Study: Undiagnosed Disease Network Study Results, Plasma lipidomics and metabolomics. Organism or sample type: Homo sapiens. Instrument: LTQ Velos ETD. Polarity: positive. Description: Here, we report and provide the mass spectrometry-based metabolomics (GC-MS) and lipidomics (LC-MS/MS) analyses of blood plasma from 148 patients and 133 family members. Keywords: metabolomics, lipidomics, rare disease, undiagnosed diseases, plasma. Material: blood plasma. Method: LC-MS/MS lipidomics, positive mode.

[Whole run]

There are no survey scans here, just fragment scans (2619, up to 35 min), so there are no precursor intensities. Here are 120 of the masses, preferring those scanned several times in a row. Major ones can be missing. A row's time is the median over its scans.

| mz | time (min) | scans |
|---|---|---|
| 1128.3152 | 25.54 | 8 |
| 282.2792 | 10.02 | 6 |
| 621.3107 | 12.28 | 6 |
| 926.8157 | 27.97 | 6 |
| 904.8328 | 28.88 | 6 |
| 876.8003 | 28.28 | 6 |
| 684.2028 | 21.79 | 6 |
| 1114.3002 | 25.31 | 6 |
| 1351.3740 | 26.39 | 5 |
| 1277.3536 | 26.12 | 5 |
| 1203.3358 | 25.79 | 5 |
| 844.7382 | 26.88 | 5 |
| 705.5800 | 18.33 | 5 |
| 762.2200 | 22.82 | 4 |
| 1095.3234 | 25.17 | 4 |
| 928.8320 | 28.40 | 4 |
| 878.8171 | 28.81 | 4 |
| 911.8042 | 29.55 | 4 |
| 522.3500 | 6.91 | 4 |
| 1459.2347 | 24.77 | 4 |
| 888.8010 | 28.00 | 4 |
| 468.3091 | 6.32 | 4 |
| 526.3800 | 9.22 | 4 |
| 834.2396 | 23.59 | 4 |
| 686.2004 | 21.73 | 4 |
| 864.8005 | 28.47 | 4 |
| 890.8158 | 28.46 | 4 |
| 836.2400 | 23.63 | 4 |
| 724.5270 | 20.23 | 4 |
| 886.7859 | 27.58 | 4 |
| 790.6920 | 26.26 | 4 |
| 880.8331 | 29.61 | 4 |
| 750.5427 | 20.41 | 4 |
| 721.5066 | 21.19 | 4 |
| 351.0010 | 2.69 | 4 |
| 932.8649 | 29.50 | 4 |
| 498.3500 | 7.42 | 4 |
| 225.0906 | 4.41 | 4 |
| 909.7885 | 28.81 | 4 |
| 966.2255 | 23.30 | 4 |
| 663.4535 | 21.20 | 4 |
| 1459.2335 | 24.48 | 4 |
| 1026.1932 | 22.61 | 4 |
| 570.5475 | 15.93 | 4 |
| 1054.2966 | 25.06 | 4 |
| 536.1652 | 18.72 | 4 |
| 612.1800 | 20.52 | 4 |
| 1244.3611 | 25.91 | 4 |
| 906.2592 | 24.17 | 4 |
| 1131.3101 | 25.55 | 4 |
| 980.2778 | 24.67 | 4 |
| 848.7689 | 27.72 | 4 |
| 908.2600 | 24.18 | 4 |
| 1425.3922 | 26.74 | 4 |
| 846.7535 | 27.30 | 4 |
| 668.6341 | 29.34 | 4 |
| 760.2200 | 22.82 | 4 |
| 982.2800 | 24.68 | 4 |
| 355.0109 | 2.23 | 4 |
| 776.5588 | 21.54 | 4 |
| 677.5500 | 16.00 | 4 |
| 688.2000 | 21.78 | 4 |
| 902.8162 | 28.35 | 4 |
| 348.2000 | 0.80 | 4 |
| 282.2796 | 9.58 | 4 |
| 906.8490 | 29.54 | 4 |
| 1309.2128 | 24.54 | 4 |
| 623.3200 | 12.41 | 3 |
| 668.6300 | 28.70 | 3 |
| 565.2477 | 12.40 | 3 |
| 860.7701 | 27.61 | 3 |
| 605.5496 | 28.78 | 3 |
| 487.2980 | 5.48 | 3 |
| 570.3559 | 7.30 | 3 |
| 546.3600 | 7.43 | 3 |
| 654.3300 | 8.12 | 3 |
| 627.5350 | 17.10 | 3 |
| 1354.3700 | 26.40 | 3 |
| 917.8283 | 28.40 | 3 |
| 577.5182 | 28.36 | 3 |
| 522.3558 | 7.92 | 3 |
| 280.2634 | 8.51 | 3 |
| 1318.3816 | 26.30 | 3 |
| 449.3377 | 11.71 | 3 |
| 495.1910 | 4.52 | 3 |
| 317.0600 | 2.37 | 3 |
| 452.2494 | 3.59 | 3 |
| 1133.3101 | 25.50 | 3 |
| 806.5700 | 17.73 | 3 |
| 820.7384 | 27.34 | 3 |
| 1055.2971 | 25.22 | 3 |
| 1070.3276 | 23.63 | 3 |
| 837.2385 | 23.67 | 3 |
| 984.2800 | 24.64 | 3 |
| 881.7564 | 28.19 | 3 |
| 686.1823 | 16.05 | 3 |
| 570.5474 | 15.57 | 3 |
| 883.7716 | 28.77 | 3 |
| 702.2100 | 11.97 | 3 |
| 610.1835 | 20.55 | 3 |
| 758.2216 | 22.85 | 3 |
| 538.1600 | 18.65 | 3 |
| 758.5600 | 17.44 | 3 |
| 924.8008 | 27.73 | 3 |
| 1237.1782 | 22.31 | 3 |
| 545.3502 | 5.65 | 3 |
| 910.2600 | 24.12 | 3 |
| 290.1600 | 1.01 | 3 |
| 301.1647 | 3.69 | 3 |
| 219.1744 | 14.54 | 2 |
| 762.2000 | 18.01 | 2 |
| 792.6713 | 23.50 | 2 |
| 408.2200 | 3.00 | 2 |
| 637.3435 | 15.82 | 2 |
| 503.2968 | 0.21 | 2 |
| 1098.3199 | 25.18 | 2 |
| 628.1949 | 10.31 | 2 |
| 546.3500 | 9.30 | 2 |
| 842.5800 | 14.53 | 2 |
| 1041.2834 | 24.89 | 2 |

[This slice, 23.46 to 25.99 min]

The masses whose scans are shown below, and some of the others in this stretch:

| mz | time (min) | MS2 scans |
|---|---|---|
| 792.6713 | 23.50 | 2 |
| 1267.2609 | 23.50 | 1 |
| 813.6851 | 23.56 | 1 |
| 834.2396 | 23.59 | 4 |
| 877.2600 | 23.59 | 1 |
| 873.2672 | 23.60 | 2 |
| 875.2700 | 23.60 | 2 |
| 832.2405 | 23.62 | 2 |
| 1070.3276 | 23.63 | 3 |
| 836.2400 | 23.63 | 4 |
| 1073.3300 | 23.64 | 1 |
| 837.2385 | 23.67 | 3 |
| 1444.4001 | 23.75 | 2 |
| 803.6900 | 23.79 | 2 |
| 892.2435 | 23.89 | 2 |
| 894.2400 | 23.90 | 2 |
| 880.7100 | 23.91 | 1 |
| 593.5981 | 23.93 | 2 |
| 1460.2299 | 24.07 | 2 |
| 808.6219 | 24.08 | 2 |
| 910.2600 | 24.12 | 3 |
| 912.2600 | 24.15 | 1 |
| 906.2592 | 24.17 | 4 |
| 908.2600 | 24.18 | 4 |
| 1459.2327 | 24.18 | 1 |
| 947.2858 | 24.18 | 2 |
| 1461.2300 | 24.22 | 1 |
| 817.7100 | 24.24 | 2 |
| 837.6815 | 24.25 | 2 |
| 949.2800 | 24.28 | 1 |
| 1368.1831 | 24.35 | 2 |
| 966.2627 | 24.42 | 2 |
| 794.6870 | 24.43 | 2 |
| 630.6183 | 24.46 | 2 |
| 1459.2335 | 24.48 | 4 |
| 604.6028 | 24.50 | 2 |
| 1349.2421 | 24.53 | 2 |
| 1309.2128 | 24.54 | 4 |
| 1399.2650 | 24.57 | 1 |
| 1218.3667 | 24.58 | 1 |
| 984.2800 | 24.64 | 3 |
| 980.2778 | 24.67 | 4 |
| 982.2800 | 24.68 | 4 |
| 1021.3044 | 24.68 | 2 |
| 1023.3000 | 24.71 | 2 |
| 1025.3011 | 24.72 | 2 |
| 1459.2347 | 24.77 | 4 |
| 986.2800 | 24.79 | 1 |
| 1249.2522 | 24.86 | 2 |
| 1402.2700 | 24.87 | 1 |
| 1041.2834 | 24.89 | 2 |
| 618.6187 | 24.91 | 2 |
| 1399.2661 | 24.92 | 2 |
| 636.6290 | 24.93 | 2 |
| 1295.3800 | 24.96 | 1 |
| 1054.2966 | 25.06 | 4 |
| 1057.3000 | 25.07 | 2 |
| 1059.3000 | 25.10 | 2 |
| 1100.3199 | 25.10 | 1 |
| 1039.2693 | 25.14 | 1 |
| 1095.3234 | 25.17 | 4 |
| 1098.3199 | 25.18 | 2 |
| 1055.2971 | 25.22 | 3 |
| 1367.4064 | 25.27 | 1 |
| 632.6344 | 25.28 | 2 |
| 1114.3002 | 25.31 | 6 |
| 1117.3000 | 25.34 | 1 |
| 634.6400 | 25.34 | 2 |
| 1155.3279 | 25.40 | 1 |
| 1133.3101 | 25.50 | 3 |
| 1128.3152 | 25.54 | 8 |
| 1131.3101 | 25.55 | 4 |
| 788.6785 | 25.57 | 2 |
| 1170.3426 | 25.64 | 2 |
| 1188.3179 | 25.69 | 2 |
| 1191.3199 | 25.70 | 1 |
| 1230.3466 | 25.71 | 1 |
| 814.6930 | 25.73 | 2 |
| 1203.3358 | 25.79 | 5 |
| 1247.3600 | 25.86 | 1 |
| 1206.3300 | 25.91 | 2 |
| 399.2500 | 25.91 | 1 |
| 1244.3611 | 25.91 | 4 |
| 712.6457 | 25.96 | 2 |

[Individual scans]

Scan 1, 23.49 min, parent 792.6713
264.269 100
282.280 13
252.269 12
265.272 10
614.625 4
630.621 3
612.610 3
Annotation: Probably HexCer 42:2;O2, C48H91NO8, as [M+H-H2O]+. Estimated probability 0.82.
Peak formulas, by exact mass: m/z 614.625 C42H80NO+; m/z 282.280 C18H36NO+; m/z 264.269 C18H34N+; m/z 252.269 C17H34N+

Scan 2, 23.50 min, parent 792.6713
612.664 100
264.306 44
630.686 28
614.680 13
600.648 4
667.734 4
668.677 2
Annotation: Ion formula C48H90NO7+; adduct and structure open. This scan alone may not settle the call.

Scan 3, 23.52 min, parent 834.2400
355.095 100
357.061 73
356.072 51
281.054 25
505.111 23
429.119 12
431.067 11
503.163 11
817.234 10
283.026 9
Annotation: Reads as siloxane background ion. This scan alone may not settle the call. Estimated probability 0.93.

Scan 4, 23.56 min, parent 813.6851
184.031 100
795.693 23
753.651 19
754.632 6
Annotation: Ion C47H94N2O6P+, likely [M+H]+ of C47H93N2O6P; structure open. This scan alone may not settle the call. Estimated probability 0.70.
Peak formulas, by exact mass: m/z 753.651 C46H90O5P+

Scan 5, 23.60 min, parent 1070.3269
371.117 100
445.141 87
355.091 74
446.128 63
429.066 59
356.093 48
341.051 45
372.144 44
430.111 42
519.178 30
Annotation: Reads as siloxane background ion. This scan alone may not settle the call. Estimated probability 0.93.

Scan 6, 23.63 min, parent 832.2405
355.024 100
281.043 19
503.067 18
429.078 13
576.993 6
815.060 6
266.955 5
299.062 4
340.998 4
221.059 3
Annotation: Reads as siloxane background ion. This scan alone may not settle the call. Estimated probability 0.93.

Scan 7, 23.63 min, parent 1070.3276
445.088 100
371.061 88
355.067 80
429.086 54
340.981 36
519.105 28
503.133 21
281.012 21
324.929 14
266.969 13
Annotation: Reads as siloxane background ion. This scan alone may not settle the call. Estimated probability 0.93.

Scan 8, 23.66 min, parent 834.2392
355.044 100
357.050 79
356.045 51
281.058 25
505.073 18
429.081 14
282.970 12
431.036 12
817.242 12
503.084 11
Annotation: Reads as siloxane background ion. This scan alone may not settle the call. Estimated probability 0.93.

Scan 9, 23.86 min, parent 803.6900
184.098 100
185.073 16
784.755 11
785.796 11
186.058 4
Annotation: Tentative composition C46H94N2O6P+. What was isolated is the M+2 isotope of that ion. Estimated probability 0.65.

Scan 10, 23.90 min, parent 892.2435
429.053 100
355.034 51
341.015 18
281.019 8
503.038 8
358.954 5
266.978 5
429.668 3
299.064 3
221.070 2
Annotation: Reads as siloxane background ion. This scan alone may not settle the call. Estimated probability 0.93.

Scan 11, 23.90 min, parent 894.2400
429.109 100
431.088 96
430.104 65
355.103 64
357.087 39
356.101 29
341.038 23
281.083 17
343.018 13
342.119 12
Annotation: Reads as siloxane background ion. This scan alone may not settle the call. Estimated probability 0.93.

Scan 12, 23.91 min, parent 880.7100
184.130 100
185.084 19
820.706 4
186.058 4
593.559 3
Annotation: Tentative composition C52H99NO7P+. This scan alone may not settle the call. Some main peaks are unassigned, so the spectrum may be mixed.

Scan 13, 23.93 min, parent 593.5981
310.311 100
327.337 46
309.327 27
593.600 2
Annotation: Likely CCCCCCCCCCCCCCCCCC(=O)NCCNC(=O)CCCCCCCCCCCCCCCCC or a close isomer (C38H76N2O2, [M+H]+). Estimated probability 0.75. Class: Fatty Acyls.
Peak formulas, by exact mass: m/z 593.600 precursor; m/z 327.337 C20H43N2O+; m/z 310.311 C20H40NO+; m/z 309.327 C20H41N2+

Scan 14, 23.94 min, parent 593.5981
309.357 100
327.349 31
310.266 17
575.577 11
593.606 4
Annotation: Tentative composition C38H77N2O2+. This scan alone may not settle the call. Some main peaks are unassigned, so the spectrum may be mixed.

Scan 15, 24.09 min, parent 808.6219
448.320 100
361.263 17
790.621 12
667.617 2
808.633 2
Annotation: Ion formula C47H87NO7P+; adduct and structure open. Estimated probability 0.96. Class: Glycerophospholipids. This scan alone may not settle the call.
Peak formulas, by exact mass: m/z 448.320 C23H47NO5P+; m/z 361.263 C22H35NO3+•

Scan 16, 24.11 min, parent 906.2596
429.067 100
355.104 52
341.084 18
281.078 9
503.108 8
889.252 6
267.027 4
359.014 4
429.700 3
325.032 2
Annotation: Reads as siloxane background ion. This scan alone may not settle the call. Estimated probability 0.93.

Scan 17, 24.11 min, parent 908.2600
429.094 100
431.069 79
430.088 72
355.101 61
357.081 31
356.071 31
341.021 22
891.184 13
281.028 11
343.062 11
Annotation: Reads as siloxane background ion. This scan alone may not settle the call. Estimated probability 0.93.

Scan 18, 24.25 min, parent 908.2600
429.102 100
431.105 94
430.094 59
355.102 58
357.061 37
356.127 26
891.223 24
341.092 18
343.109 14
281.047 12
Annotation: Reads as siloxane background ion. This scan alone may not settle the call. Estimated probability 0.93.

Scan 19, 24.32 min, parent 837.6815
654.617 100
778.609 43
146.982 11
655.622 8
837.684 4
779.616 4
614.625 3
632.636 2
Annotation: Probably SM 42:1;O2, C47H95N2O6P, as [M+Na]+. Estimated probability 0.82.
Peak formulas, by exact mass: m/z 837.684 precursor; m/z 778.609 C44H86NNaO6P+; m/z 146.982 C2H5NaO4P+

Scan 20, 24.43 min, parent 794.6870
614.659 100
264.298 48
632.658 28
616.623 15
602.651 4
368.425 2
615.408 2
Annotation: Probably HexCer 42:1;O2, C48H93NO8, as [M+H-H2O]+. This scan alone may not settle the call. Estimated probability 0.79.
Peak formulas, by exact mass: m/z 614.659 C43H84N+

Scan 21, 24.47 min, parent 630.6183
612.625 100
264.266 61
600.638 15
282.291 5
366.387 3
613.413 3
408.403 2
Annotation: Tentative composition C42H80NO2+. Some main peaks are unassigned, so the spectrum may be mixed.

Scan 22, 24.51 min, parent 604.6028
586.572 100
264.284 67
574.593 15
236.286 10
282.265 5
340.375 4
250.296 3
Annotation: Probably Cer 40:1;O2, C40H79NO3, as [M+H-H2O]+. This scan alone may not settle the call. Estimated probability 0.71.
Peak formulas, by exact mass: m/z 586.572 C40H74O2+•; m/z 574.593 C39H76NO+

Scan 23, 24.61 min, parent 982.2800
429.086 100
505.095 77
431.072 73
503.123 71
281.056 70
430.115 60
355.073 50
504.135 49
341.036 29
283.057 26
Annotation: Tentative composition C43H52NO25+. This scan alone may not settle the call. Estimated probability 0.75.
Peak formulas, by exact mass: m/z 504.135 C20H26NO14+; m/z 503.123 C17H27O17+; m/z 430.115 C21H20NO9+; m/z 341.036 C10H13O13+

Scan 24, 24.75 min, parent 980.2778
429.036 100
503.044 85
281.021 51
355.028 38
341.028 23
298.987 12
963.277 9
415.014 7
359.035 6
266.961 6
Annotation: Reads as siloxane background ion. This scan alone may not settle the call. Estimated probability 0.93.

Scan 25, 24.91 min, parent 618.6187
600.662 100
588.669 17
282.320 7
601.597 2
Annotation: Reads as inorganic or metal-containing ion. This scan alone may not settle the call. Estimated probability 0.78.

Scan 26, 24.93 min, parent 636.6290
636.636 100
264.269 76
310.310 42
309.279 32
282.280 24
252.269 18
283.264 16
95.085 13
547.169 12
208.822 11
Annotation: ceramide; Cer 18:1;O2/23:0; C41H81NO3; [M+H]+.
Peak formulas, by exact mass: m/z 636.636 precursor; m/z 310.310 C20H40NO+; m/z 309.279 C20H37O2+; m/z 283.264 C18H35O2+; m/z 282.280 C18H36NO+; m/z 264.269 C18H34N+; m/z 252.269 C17H34N+; m/z 95.085 C7H11+

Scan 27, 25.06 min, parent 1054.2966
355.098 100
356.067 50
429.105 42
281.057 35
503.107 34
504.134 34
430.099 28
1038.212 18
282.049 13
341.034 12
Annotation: Reads as siloxane background ion. This scan alone may not settle the call. Estimated probability 0.93.

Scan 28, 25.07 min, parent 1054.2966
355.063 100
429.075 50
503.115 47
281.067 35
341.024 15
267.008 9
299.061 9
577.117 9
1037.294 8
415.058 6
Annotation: Reads as siloxane background ion. This scan alone may not settle the call. Estimated probability 0.93.

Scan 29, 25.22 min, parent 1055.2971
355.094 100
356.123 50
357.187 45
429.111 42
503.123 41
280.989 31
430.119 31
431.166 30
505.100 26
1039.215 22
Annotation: Reads as siloxane background ion. This scan alone may not settle the call. Estimated probability 0.93.

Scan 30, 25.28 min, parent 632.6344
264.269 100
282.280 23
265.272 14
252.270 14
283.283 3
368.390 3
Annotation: [M+H-H2O]+ of Cer 18:1;O2/24:0, C42H83NO3 (rule-based lipid annotation). Double-bond positions are not determined.
Peak formulas, by exact mass: m/z 282.280 C18H36NO+; m/z 264.269 C18H34N+; m/z 252.270 C17H34N+

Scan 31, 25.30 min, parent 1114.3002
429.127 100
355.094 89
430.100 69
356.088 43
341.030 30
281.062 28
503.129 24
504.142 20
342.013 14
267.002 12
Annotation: Reads as siloxane background ion. This scan alone may not settle the call. Estimated probability 0.93.

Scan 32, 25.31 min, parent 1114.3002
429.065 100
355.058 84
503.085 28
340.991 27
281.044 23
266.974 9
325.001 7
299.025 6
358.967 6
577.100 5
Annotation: Reads as siloxane background ion. This scan alone may not settle the call. Estimated probability 0.93.

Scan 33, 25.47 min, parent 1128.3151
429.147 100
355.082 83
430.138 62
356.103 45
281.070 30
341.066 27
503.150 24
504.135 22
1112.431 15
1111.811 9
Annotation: Reads as siloxane background ion. This scan alone may not settle the call. Estimated probability 0.93.

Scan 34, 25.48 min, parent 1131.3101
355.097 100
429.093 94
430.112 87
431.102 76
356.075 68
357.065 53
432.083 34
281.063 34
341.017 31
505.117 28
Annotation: Reads as siloxane background ion. This scan alone may not settle the call. Estimated probability 0.93.

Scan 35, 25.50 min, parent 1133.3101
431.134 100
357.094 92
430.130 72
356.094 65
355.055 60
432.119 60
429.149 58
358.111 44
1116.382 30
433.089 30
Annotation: Reads as siloxane background ion. This scan alone may not settle the call. Estimated probability 0.93.

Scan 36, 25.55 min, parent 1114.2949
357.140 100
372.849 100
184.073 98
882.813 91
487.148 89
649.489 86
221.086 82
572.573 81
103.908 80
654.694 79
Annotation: Reads as siloxane background ion. This scan alone may not settle the call. Estimated probability 0.86.

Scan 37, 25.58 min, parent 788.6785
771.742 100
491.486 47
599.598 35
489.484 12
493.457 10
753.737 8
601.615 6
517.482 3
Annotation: Tentative composition C49H90NO6+.

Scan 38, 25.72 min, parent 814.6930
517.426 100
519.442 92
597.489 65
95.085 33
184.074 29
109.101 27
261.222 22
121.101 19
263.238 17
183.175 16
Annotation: Level 3: TG 48:5 | C51H88O6 | [M+NH4]+. Sum composition; the individual chains are not resolved.
Peak formulas, by exact mass: m/z 597.489 C39H65O4+; m/z 519.442 C33H59O4+; m/z 517.426 C33H57O4+; m/z 263.238 C18H31O+; m/z 261.222 C18H29O+; m/z 183.175 C12H23O+; m/z 121.101 C9H13+; m/z 109.101 C8H13+; m/z 95.085 C7H11+

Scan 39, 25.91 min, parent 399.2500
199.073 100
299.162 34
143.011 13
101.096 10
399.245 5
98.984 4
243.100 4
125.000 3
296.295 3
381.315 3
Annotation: C18H39O7P, seen as [M+H]+. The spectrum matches Tri(butoxyethyl)phosphate, CCCCOCCOP(=O)(OCCOCCCC)OCCOCCCC (MSI level 2). Class: Organic acids and derivatives / Organic phosphoric acids and derivatives.
Peak formulas, by exact mass: m/z 299.162 C12H28O6P+ (piece *OP(=O)(OCCOCCCC)OCCOCCCC); m/z 243.100 C8H20O6P+; m/z 199.073 C6H16O5P+; m/z 143.011 C2H8O5P+; m/z 125.000 C2H6O4P+; m/z 101.096 C6H13O+ (piece *CCOCCCC); m/z 98.984 H4O4P+

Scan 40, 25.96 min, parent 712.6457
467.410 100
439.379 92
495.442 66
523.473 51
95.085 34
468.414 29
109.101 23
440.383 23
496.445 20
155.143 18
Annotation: Lipid: TG 40:0 (C43H82O6, [M+NH4]+). Only the total of carbons and double bonds is known.
Peak formulas, by exact mass: m/z 523.473 C33H63O4+; m/z 495.442 C31H59O4+; m/z 467.410 C29H55O4+; m/z 439.379 C27H51O4+; m/z 155.143 C10H19O+; m/z 109.101 C8H13+; m/z 95.085 C7H11+

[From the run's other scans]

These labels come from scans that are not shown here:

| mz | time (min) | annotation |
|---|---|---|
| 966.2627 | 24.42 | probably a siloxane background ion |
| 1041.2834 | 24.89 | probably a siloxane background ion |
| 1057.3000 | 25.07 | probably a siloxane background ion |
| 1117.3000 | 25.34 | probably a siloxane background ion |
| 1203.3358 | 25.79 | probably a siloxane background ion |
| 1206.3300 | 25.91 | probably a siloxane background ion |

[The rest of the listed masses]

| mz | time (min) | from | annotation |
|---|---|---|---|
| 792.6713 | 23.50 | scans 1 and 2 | likely HexCer 42:2;O2, C48H91NO8 [M+H-H2O]+ |
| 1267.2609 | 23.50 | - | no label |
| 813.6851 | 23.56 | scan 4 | probably C47H93N2O6P [M+H]+ |
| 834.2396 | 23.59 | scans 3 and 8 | probably a siloxane background ion |
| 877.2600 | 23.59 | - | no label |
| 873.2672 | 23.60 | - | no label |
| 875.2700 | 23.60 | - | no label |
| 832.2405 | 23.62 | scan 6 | probably a siloxane background ion |
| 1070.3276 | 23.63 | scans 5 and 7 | probably a siloxane background ion |
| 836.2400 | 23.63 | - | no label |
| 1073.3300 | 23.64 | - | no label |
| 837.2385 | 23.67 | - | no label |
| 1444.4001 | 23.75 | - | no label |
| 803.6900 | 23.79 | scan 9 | perhaps an isotope peak of C46H94N2O6P+ |
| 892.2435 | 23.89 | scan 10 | probably a siloxane background ion |
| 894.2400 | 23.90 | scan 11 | probably a siloxane background ion |
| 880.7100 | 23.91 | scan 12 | tentatively C52H99NO7P+ (the spectrum may be mixed) |
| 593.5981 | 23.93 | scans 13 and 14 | likely CCCCCCCCCCCCCCCCCC(=O)NCCNC(=O)CCCCCCCCCCCCCCCCC or an isomer, C38H76N2O2 [M+H]+, usually a lab contaminant |
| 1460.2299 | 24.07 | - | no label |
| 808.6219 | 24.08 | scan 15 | probably C47H87NO7P+ |
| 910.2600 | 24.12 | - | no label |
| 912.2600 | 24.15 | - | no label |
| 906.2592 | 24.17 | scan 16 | probably a siloxane background ion |
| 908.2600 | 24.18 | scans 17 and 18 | probably a siloxane background ion |
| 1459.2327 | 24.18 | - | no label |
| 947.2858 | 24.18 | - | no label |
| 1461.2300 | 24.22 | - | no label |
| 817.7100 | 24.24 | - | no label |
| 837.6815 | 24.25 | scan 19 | likely SM 42:1;O2, C47H95N2O6P [M+Na]+ |
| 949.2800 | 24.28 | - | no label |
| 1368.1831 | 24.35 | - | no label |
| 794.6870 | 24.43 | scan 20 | likely HexCer 42:1;O2, C48H93NO8 [M+H-H2O]+ |
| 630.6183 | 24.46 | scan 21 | tentatively C42H80NO2+ (the spectrum may be mixed) |
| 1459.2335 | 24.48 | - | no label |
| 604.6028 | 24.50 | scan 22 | likely Cer 40:1;O2, C40H79NO3 [M+H-H2O]+ |
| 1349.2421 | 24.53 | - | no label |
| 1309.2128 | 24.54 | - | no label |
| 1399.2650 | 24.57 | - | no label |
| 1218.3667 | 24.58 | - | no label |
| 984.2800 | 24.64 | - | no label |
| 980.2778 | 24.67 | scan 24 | probably a siloxane background ion |
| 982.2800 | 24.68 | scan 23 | tentatively C43H52NO25+ |
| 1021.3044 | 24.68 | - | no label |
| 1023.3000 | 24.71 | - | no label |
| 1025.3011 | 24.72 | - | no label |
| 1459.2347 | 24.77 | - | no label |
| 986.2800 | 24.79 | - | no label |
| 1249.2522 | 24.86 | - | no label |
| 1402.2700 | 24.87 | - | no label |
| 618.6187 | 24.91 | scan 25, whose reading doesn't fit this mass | no label |
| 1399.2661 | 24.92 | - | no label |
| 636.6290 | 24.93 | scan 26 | Cer 18:1;O2/23:0, C41H81NO3 [M+H]+ |
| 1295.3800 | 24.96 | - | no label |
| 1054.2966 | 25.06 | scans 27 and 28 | probably a siloxane background ion |
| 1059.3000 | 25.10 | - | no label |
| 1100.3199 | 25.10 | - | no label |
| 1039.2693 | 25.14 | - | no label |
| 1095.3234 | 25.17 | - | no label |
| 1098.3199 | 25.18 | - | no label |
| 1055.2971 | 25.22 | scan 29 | probably a siloxane background ion |
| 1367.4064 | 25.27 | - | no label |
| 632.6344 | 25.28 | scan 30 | Cer 18:1;O2/24:0, C42H83NO3 [M+H-H2O]+ |
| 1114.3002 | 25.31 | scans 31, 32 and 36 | probably a siloxane background ion |
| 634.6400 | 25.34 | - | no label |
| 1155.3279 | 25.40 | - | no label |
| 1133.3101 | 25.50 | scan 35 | probably a siloxane background ion |
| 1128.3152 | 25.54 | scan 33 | probably a siloxane background ion |
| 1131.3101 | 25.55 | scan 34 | probably a siloxane background ion |
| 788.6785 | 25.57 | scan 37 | tentatively C49H90NO6+ |
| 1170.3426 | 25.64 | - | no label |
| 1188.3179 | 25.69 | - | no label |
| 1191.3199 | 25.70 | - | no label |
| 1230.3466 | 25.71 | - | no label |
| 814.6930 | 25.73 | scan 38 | TG 48:5, C51H88O6 [M+NH4]+ |
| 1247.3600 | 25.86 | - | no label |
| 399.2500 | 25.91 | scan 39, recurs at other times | putatively Tri(butoxyethyl)phosphate, C18H39O7P [M+H]+, usually a lab contaminant (perhaps background, or a peak's tail) |
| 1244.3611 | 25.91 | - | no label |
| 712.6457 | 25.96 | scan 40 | TG 40:0, C43H82O6 [M+NH4]+ |